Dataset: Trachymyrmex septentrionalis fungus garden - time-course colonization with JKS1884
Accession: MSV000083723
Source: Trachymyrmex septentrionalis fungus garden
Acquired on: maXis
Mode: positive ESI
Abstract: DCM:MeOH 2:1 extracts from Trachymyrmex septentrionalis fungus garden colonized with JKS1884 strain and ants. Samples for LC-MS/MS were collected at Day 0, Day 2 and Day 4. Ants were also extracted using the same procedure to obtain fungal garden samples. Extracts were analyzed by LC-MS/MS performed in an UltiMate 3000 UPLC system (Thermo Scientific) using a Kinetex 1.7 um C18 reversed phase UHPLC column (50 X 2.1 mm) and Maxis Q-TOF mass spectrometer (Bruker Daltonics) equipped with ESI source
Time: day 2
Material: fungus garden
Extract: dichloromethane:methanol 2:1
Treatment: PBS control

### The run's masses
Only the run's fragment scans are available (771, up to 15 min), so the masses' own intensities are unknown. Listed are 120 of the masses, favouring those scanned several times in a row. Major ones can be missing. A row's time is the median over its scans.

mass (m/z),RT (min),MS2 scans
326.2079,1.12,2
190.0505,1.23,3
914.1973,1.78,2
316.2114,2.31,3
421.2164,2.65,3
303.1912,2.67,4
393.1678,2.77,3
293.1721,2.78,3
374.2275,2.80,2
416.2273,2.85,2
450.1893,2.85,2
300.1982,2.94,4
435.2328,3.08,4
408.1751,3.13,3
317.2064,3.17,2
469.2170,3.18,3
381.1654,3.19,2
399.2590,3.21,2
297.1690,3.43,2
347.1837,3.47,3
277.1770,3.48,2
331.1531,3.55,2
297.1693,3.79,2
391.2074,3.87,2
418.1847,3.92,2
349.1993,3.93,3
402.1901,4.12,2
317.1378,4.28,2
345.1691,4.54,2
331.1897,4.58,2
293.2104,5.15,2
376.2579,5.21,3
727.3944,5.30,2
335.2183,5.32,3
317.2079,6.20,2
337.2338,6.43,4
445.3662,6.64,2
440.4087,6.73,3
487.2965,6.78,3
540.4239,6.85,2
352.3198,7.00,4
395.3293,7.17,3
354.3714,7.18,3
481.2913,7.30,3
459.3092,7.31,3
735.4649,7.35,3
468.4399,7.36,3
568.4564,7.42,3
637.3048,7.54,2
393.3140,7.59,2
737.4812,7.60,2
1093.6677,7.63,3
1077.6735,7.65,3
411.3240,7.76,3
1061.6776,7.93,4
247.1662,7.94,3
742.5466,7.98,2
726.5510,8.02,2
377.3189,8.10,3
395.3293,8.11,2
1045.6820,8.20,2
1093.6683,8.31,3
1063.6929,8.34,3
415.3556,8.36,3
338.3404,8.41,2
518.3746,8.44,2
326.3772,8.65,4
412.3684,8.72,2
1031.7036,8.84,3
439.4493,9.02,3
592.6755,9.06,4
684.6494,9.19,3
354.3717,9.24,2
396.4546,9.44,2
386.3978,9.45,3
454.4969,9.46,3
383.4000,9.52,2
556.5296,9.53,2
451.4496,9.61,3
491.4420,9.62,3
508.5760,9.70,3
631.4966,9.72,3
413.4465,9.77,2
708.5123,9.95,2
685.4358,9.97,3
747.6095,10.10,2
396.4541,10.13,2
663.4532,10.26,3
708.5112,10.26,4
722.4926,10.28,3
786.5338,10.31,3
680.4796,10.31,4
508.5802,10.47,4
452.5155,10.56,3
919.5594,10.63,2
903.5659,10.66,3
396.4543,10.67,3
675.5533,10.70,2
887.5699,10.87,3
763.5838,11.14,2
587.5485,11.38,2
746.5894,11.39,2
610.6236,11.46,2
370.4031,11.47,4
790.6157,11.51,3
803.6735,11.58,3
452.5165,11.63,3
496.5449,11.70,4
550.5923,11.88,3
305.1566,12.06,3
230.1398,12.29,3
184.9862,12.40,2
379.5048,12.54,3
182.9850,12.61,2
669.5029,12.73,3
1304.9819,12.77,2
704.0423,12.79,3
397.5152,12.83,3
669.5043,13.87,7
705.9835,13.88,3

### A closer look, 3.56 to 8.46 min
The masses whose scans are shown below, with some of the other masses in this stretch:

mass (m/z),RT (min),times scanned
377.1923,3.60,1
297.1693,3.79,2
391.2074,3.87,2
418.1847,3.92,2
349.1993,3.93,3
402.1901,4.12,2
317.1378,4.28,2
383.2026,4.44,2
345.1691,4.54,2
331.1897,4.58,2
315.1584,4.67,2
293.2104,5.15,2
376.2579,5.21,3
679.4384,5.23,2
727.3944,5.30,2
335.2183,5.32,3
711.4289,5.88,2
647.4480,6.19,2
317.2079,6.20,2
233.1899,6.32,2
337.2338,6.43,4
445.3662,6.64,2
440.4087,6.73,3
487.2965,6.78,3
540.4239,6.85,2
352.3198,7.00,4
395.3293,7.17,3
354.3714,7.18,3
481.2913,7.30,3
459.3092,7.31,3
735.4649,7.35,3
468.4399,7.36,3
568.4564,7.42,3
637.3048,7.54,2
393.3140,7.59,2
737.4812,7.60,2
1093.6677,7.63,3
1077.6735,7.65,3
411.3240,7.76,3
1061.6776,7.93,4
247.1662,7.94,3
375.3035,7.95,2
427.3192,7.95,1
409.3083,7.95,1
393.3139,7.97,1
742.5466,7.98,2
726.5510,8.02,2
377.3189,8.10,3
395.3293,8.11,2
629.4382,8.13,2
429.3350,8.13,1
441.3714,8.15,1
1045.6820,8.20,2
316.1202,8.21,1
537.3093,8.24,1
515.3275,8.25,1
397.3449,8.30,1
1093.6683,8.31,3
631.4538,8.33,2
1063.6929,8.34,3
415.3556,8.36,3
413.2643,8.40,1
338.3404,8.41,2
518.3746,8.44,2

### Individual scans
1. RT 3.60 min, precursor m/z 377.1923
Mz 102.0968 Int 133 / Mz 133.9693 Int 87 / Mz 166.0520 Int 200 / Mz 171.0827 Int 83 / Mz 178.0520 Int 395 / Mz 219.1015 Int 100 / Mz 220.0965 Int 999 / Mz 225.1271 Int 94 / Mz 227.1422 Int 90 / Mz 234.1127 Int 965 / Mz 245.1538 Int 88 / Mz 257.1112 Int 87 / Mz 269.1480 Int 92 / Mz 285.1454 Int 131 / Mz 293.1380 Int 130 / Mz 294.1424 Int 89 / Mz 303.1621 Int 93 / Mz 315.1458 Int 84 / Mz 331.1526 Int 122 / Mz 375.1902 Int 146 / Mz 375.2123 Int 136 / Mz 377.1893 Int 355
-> Best ion formula, uncertain: C19H30NaO6+. This ion alone may not settle the call. Some main peaks are unassigned, so the spectrum may be mixed.

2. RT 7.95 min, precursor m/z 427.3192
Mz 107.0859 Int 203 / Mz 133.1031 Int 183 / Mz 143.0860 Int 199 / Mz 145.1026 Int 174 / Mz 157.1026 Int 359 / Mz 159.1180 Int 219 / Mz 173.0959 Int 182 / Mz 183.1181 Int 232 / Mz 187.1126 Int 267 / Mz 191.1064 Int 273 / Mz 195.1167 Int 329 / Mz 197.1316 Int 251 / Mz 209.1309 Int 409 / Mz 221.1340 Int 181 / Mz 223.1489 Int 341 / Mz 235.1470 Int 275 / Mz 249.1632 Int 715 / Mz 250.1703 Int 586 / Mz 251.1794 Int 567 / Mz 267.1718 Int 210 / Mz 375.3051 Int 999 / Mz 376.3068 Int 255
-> Best ion formula, uncertain: C28H43O3+.

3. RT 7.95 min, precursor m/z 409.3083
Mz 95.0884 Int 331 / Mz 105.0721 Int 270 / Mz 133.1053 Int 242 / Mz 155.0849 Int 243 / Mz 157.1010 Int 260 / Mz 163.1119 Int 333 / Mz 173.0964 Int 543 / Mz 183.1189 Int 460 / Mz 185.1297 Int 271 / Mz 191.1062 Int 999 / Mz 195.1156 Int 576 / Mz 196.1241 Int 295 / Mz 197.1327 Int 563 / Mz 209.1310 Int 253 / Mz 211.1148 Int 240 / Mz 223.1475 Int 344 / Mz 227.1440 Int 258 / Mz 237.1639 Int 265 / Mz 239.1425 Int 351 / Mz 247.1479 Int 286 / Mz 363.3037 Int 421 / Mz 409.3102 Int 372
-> Best ion formula, uncertain: C28H41O2+. This scan alone may not settle the call.

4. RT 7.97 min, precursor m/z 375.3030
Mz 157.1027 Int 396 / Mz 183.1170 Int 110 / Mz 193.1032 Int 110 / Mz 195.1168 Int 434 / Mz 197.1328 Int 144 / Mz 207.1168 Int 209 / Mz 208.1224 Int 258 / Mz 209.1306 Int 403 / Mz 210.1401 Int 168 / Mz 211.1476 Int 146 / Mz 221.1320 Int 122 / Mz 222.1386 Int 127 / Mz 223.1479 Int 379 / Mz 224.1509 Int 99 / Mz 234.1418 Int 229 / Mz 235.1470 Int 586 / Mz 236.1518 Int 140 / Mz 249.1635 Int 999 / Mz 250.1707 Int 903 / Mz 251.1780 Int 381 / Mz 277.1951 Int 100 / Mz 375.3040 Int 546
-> Best ion formula, uncertain: C28H39+. This ion alone may not settle the call.
Fragment ions: 157.1027: C12H13+ | 183.1170: C14H15+ | 193.1032: C15H13+ | 195.1168: C15H15+ | 197.1328: C15H17+ | 207.1168: C16H15+ | 210.1401: C16H18+• | 223.1479: C17H19+ | 234.1418: C18H18+• | 249.1635: C19H21+ | 277.1951: C21H25+ (C7H14 lost) | 375.3040: precursor

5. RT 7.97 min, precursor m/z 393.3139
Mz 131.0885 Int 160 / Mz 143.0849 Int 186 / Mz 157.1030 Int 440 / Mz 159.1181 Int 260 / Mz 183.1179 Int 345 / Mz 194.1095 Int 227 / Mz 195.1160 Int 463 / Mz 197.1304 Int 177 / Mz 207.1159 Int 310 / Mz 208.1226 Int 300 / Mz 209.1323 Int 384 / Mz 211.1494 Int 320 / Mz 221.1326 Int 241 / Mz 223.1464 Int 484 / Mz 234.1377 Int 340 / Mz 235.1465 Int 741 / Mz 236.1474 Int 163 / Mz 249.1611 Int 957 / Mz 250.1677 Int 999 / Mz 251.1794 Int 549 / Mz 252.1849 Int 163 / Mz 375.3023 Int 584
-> Best ion formula, uncertain: C28H41O+. This ion alone may not settle the call.

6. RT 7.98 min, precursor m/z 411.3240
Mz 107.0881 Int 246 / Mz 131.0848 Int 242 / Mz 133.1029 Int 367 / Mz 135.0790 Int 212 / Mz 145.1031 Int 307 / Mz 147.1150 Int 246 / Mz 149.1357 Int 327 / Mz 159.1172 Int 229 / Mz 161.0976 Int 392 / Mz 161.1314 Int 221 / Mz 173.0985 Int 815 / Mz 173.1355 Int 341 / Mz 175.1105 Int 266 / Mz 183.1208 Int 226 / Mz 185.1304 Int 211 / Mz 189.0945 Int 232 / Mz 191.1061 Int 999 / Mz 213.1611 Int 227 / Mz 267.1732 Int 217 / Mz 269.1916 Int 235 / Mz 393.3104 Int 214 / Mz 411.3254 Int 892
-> Best ion formula, uncertain: C28H43O2+. This scan alone may not settle the call.

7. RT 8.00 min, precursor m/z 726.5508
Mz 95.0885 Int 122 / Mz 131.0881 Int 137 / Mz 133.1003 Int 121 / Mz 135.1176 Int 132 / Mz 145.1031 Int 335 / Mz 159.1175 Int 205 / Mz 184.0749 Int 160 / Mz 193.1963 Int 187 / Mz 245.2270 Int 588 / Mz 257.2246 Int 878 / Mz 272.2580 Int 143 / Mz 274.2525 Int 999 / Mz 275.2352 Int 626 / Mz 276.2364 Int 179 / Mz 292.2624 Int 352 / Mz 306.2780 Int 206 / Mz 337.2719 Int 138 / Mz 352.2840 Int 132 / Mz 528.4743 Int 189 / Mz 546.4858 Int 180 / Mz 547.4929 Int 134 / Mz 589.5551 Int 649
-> Probably HexCer 35:3;O3, C41H75NO9, as [M+H]+.
Fragment ions: 135.1176: C10H15+ | 159.1175: C12H15+ | 193.1963: C14H25+ | 245.2270: C18H29+ | 272.2580: C16H34NO2+ | 589.5551: C39H73O3+

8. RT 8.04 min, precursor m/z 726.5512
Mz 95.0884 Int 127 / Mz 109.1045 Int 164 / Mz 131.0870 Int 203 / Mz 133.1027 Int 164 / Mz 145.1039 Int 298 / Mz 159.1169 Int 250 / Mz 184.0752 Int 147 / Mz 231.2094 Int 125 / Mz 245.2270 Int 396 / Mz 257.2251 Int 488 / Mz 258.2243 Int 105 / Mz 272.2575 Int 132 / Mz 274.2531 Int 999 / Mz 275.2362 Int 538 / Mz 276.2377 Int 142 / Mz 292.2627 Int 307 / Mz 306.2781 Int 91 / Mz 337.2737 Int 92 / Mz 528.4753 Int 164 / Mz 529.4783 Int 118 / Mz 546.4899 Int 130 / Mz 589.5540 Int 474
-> Likely formula C41H75NO9 ([M+H]+, ion C41H76NO9+).

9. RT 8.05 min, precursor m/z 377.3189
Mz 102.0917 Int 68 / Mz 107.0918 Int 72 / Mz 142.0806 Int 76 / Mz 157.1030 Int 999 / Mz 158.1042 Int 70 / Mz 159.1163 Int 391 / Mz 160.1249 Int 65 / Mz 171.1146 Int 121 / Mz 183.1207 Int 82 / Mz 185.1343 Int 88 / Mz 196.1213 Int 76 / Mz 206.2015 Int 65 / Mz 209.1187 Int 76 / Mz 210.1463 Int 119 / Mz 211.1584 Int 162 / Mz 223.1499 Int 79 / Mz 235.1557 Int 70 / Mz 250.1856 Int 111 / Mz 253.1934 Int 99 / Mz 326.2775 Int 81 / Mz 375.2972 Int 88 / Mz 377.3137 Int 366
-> Best ion formula, uncertain: C28H41+. This scan alone may not settle the call.
Fragment ions: 157.1030: C12H13+ | 185.1343: C14H17+ | 223.1499: C17H19+

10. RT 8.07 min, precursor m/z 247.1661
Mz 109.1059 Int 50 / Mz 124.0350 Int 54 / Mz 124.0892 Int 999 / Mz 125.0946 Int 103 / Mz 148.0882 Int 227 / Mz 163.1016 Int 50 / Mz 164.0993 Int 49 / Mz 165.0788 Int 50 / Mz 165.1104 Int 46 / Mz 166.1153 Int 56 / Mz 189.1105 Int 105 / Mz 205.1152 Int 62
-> Ion formula C12H19N6+; adduct and structure open. This scan alone may not settle the call. Some main peaks are unassigned, so the spectrum may be mixed.

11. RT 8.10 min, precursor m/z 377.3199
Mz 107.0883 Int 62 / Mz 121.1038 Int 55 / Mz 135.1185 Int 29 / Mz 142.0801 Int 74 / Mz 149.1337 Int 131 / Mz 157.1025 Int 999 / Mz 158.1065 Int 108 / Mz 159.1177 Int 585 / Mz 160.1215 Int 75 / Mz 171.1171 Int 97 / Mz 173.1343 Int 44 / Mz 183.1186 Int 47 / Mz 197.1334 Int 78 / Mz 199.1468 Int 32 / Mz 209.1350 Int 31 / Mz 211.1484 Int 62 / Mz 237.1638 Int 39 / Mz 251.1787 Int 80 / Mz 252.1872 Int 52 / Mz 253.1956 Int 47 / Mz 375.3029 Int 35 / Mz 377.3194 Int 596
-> Best ion formula, uncertain: C28H41+.
Fragment ions: 149.1337: C11H17+ | 157.1025: C12H13+ | 159.1177: C12H15+ | 171.1171: C13H15+ | 173.1343: C13H17+ | 183.1186: C14H15+ | 197.1334: C15H17+ | 211.1484: C16H19+ | 253.1956: C19H25+ | 377.3194: precursor

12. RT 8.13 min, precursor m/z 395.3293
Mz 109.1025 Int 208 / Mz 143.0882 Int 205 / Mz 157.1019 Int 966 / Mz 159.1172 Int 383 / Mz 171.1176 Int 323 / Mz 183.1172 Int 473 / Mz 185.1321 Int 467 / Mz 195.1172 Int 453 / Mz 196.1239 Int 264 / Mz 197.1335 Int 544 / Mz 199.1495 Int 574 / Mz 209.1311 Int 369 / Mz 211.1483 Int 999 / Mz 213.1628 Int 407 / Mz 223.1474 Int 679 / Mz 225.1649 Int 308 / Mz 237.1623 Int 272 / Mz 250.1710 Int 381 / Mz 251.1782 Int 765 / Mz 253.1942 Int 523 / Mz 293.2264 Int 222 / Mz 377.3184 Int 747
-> Ion formula C28H43O+; adduct and structure open.

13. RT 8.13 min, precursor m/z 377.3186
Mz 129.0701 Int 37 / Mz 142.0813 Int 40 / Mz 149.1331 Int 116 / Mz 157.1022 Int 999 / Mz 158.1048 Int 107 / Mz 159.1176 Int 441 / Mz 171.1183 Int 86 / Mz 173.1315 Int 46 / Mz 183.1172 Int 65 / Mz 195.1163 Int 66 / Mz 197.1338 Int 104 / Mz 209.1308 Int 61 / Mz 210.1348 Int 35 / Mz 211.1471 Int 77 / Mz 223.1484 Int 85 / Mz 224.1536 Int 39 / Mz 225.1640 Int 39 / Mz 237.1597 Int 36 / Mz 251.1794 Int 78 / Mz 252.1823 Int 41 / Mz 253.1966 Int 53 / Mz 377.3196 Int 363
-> Best ion formula, uncertain: C28H41+.
Fragment ions: 149.1331: C11H17+ | 157.1022: C12H13+ | 159.1176: C12H15+ | 171.1183: C13H15+ | 183.1172: C14H15+ | 197.1338: C15H17+ | 223.1484: C17H19+ | 251.1794: C19H23+ | 253.1966: C19H25+ | 377.3196: precursor

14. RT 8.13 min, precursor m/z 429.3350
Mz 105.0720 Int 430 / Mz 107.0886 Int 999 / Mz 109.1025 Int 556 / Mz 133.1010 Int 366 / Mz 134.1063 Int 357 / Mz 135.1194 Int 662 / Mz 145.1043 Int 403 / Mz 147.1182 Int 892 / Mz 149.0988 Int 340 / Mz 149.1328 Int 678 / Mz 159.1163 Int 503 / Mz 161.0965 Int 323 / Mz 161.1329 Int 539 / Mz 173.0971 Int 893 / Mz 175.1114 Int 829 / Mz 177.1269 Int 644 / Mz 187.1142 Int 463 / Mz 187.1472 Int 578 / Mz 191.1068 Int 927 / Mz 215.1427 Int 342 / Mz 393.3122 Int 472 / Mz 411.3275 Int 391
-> Neutral losses: H2O to 411.3275. By mass alone: 161.1329 C12H17+, 149.1328 C11H17+, 147.1182 C11H15+, 109.1025 C8H13+. No formula scored well. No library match.

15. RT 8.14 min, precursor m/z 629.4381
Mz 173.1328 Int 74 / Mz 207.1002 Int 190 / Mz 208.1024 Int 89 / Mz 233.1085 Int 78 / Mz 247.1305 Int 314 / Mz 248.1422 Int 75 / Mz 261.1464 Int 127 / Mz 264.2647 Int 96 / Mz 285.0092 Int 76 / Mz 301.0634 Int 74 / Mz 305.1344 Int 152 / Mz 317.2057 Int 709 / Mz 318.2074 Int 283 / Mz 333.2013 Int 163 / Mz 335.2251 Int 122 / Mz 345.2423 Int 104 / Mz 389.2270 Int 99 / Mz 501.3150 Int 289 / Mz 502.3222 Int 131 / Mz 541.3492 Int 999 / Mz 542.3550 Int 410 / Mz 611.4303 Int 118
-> Neutral losses: H2O to 611.4303. By mass alone: 173.1328 C13H17+. No formula scored well. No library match.

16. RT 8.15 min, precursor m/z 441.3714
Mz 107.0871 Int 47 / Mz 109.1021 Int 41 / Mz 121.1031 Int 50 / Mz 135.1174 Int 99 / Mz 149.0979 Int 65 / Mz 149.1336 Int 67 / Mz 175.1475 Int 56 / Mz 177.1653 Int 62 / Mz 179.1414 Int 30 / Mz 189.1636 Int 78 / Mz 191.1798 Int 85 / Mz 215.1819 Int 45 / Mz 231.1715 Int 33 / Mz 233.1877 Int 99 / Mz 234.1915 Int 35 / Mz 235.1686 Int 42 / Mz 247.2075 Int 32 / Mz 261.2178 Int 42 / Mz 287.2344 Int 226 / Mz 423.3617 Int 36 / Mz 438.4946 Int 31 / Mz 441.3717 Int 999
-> [M+H]+ of C30H48O2, probably 11-oxo-alpha-amyrin, CC1CCC2(C)CCC3(C)C(=CC(=O)C4C5(C)CCC(O)C(C)(C)C5CCC43C)C2C1C.

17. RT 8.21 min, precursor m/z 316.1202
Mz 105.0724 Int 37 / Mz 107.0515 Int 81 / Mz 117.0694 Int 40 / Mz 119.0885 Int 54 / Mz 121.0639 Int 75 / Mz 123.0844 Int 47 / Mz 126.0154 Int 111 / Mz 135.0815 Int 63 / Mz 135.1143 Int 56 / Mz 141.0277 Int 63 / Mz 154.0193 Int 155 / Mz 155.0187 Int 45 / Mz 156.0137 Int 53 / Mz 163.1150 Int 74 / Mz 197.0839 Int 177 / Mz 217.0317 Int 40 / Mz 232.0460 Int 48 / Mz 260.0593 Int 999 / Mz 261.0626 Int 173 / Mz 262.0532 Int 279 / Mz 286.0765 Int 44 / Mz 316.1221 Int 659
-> Tentatively Bumetrizole, Cc1cc(-n2nc3ccc(Cl)cc3n2)c(O)c(C(C)(C)C)c1 (C17H18ClN3O, [M+H]+). Class: Azoles. This scan alone may not settle the call.
Fragment ions: 135.0815: C9H11O+ | 154.0193: C8H7ClO+• | 197.0839: C10H14ClN2+ | 260.0593: C13H11ClN3O+ (C4H8 lost) | 286.0765: C15H13ClN3O+ (C2H6 lost) | 316.1221: precursor
Chance of each structure for C17H18ClN3O [M+H]+: Bumetrizole, Cc1cc(-n2nc3ccc(Cl)cc3n2)c(O)c(C(C)(C)C)c1, p=0.53 | other, p=0.47

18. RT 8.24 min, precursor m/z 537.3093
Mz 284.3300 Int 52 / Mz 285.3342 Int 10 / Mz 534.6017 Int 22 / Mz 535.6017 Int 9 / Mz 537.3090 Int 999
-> Best ion formula, uncertain: C31H47NaO4P+. This ion alone may not settle the call.

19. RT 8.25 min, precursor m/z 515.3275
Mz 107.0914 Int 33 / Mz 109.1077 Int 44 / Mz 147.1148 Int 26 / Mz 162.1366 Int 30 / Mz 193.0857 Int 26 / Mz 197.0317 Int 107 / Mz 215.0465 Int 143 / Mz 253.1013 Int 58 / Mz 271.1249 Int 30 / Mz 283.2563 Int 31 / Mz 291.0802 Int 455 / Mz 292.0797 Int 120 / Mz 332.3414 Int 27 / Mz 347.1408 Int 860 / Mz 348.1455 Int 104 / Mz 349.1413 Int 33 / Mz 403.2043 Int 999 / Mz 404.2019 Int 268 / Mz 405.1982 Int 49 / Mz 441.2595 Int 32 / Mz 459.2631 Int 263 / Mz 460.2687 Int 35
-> Likely formula C31H47O4P ([M+H]+, ion C31H48O4P+).
Fragment ions: 215.0465: C9H12O4P+ | 291.0802: C15H16O4P+ | 347.1408: C19H24O4P+ | 403.2043: C23H32O4P+
Chance of each structure for C31H47O4P [M+H]+: CC(=O)CP(=O)(Oc1ccc(C(C)(C)C)cc1C(C)(C)C)Oc1ccc(C(C)(C)C)cc1C(C)(C)C (in silico), p=0.06 | CC(C)(C)c1cc2c(c(C(C)(C)C)c1)OP(=O)(O)Oc1c(cc(C(C)(C)C)cc1C(C)(C)C)CCC2, p=0.06 | other, p=0.88

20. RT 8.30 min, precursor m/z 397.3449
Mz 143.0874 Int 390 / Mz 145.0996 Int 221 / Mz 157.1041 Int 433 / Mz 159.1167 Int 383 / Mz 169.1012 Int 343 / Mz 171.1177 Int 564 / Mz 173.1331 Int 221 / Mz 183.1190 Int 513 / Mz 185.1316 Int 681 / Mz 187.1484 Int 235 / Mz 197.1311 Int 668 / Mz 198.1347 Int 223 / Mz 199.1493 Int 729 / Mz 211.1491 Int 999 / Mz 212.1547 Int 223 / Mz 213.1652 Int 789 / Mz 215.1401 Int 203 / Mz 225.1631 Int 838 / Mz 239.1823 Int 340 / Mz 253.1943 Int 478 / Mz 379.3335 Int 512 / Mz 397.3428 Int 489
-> Ion formula C28H45O+; adduct and structure open.

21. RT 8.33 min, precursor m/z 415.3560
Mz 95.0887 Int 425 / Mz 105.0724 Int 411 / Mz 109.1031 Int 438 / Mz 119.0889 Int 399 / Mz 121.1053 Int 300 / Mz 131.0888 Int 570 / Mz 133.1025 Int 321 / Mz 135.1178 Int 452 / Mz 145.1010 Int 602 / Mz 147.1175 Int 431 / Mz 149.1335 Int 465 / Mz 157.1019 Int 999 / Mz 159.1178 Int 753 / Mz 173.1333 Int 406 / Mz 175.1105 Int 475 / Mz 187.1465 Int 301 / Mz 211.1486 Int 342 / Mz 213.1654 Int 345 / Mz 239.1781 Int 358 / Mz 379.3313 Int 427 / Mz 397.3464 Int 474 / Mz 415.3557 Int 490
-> Ion formula C28H47O2+; adduct and structure open. This scan alone may not settle the call.

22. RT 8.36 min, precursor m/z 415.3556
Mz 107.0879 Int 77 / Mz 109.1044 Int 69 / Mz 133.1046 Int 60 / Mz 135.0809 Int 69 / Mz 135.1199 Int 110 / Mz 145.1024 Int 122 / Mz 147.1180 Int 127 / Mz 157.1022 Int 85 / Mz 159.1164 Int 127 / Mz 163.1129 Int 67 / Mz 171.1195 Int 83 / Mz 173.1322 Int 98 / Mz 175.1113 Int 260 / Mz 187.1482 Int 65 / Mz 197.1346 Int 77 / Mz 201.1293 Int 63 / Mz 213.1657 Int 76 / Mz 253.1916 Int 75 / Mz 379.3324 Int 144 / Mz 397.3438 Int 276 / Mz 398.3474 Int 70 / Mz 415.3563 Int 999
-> Ion formula C28H47O2+; adduct and structure open. This scan alone may not settle the call.

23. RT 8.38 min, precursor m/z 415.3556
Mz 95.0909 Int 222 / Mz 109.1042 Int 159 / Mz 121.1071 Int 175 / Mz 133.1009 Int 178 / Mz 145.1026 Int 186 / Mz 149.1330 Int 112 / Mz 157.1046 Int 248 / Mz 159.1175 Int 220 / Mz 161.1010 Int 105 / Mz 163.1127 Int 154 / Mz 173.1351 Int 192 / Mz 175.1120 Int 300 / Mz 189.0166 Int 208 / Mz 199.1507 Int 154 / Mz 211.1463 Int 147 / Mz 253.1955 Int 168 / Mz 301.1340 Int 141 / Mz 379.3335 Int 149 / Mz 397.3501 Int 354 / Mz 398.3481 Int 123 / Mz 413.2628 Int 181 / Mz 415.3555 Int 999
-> Neutral losses: H2O to 397.3501. By mass alone: 159.1175 C12H15+, 149.1330 C11H17+, 145.1026 C11H13+. No formula scored well. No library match.

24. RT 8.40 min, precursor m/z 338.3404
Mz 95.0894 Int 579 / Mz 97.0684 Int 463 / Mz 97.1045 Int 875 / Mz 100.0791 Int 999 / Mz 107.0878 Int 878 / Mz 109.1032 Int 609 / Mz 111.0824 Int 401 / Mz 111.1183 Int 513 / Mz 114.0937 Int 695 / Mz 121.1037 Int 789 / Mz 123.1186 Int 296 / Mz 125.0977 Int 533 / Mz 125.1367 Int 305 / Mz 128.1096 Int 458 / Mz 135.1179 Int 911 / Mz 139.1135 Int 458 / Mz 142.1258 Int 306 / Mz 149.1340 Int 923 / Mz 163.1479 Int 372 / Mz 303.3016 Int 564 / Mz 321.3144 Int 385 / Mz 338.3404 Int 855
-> By mass alone: 135.1179 C10H15+, 125.0977 C8H13O+, 111.1183 C8H15+. No formula scored well. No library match.

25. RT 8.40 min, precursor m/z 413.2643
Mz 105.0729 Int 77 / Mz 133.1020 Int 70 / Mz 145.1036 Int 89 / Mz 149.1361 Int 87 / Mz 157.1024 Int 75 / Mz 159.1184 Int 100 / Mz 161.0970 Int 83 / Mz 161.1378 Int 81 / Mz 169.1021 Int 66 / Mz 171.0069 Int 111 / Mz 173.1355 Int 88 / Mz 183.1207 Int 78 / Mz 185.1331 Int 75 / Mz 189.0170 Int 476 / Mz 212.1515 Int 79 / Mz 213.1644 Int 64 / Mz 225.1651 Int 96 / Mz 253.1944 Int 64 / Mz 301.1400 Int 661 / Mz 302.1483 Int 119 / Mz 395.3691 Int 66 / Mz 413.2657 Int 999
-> Ion formula C24H38NaO4+; adduct and structure open.

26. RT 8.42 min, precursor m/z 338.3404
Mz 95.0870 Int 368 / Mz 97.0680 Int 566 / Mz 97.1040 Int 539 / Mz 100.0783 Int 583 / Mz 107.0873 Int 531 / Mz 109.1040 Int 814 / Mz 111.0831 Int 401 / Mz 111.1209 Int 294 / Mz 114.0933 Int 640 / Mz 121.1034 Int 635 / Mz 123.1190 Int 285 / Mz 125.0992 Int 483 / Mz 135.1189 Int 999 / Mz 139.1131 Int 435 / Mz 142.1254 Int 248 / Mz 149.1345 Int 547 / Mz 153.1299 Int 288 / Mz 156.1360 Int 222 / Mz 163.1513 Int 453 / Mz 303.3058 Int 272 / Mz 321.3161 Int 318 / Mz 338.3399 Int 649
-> Neutral losses: NH3 to 321.3161, H2O + NH3 to 303.3058. By mass alone: 95.0870 C7H11+. No formula scored well. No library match.

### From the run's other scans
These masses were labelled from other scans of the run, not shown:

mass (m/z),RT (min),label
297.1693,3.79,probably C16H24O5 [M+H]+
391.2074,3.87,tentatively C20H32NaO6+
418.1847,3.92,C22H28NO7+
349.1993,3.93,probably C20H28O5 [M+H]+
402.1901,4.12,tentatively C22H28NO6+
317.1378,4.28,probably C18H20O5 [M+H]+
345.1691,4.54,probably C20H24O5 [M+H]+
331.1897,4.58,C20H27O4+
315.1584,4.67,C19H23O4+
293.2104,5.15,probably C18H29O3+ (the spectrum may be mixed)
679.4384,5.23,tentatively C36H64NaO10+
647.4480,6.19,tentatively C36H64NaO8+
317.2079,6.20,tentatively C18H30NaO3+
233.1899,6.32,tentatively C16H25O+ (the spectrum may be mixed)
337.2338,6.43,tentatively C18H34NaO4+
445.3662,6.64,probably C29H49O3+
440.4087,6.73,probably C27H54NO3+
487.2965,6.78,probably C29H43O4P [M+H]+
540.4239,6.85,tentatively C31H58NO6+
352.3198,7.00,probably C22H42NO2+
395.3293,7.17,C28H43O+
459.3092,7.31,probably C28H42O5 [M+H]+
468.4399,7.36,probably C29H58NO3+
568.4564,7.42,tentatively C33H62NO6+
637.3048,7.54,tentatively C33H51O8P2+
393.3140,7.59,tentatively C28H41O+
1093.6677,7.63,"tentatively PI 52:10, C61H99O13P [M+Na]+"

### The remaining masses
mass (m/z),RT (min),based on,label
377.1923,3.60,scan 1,tentatively C19H30NaO6+ (the spectrum may be mixed)
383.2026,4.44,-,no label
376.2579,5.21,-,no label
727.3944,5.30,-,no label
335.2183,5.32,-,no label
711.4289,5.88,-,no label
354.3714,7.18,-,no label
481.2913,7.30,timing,probably [M+Na]+ of the molecule that gives 459.3092 (C28H42O5)
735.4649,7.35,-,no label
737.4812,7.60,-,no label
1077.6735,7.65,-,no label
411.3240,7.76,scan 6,tentatively C28H43O2+
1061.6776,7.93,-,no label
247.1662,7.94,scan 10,probably C12H19N6+ (the spectrum may be mixed)
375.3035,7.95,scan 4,tentatively C28H39+
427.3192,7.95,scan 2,tentatively C28H43O3+
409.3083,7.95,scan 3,tentatively C28H41O2+
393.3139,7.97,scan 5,tentatively C28H41O+
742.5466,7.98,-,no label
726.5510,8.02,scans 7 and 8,"likely HexCer 35:3;O3, C41H75NO9 [M+H]+"
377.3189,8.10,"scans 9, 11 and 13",tentatively C28H41+
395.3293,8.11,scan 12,probably C28H43O+
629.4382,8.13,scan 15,no label
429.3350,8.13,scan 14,no label
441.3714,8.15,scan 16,"likely 11-oxo-alpha-amyrin, C30H48O2 [M+H]+"
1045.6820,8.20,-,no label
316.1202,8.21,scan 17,"tentatively Bumetrizole, C17H18ClN3O [M+H]+, usually a lab contaminant"
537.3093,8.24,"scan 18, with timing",probably [M+Na]+ of the molecule that gives 515.3275 (C31H47O4P)
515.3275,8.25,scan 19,probably C31H47O4P [M+H]+
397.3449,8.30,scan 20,probably C28H45O+
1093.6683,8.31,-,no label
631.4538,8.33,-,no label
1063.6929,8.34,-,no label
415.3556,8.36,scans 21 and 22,probably C28H47O2+
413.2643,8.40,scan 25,probably C24H38NaO4+
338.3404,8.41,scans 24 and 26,no label
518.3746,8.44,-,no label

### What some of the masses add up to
- At 7.31 min, 2 masses probably come from one molecule, C28H42O5: 459.3092 [M+H]+ and 481.2913 [M+Na]+.
- At 8.25 min, 2 masses probably come from one molecule, C31H47O4P: 515.3275 [M+H]+ and 537.3093 [M+Na]+.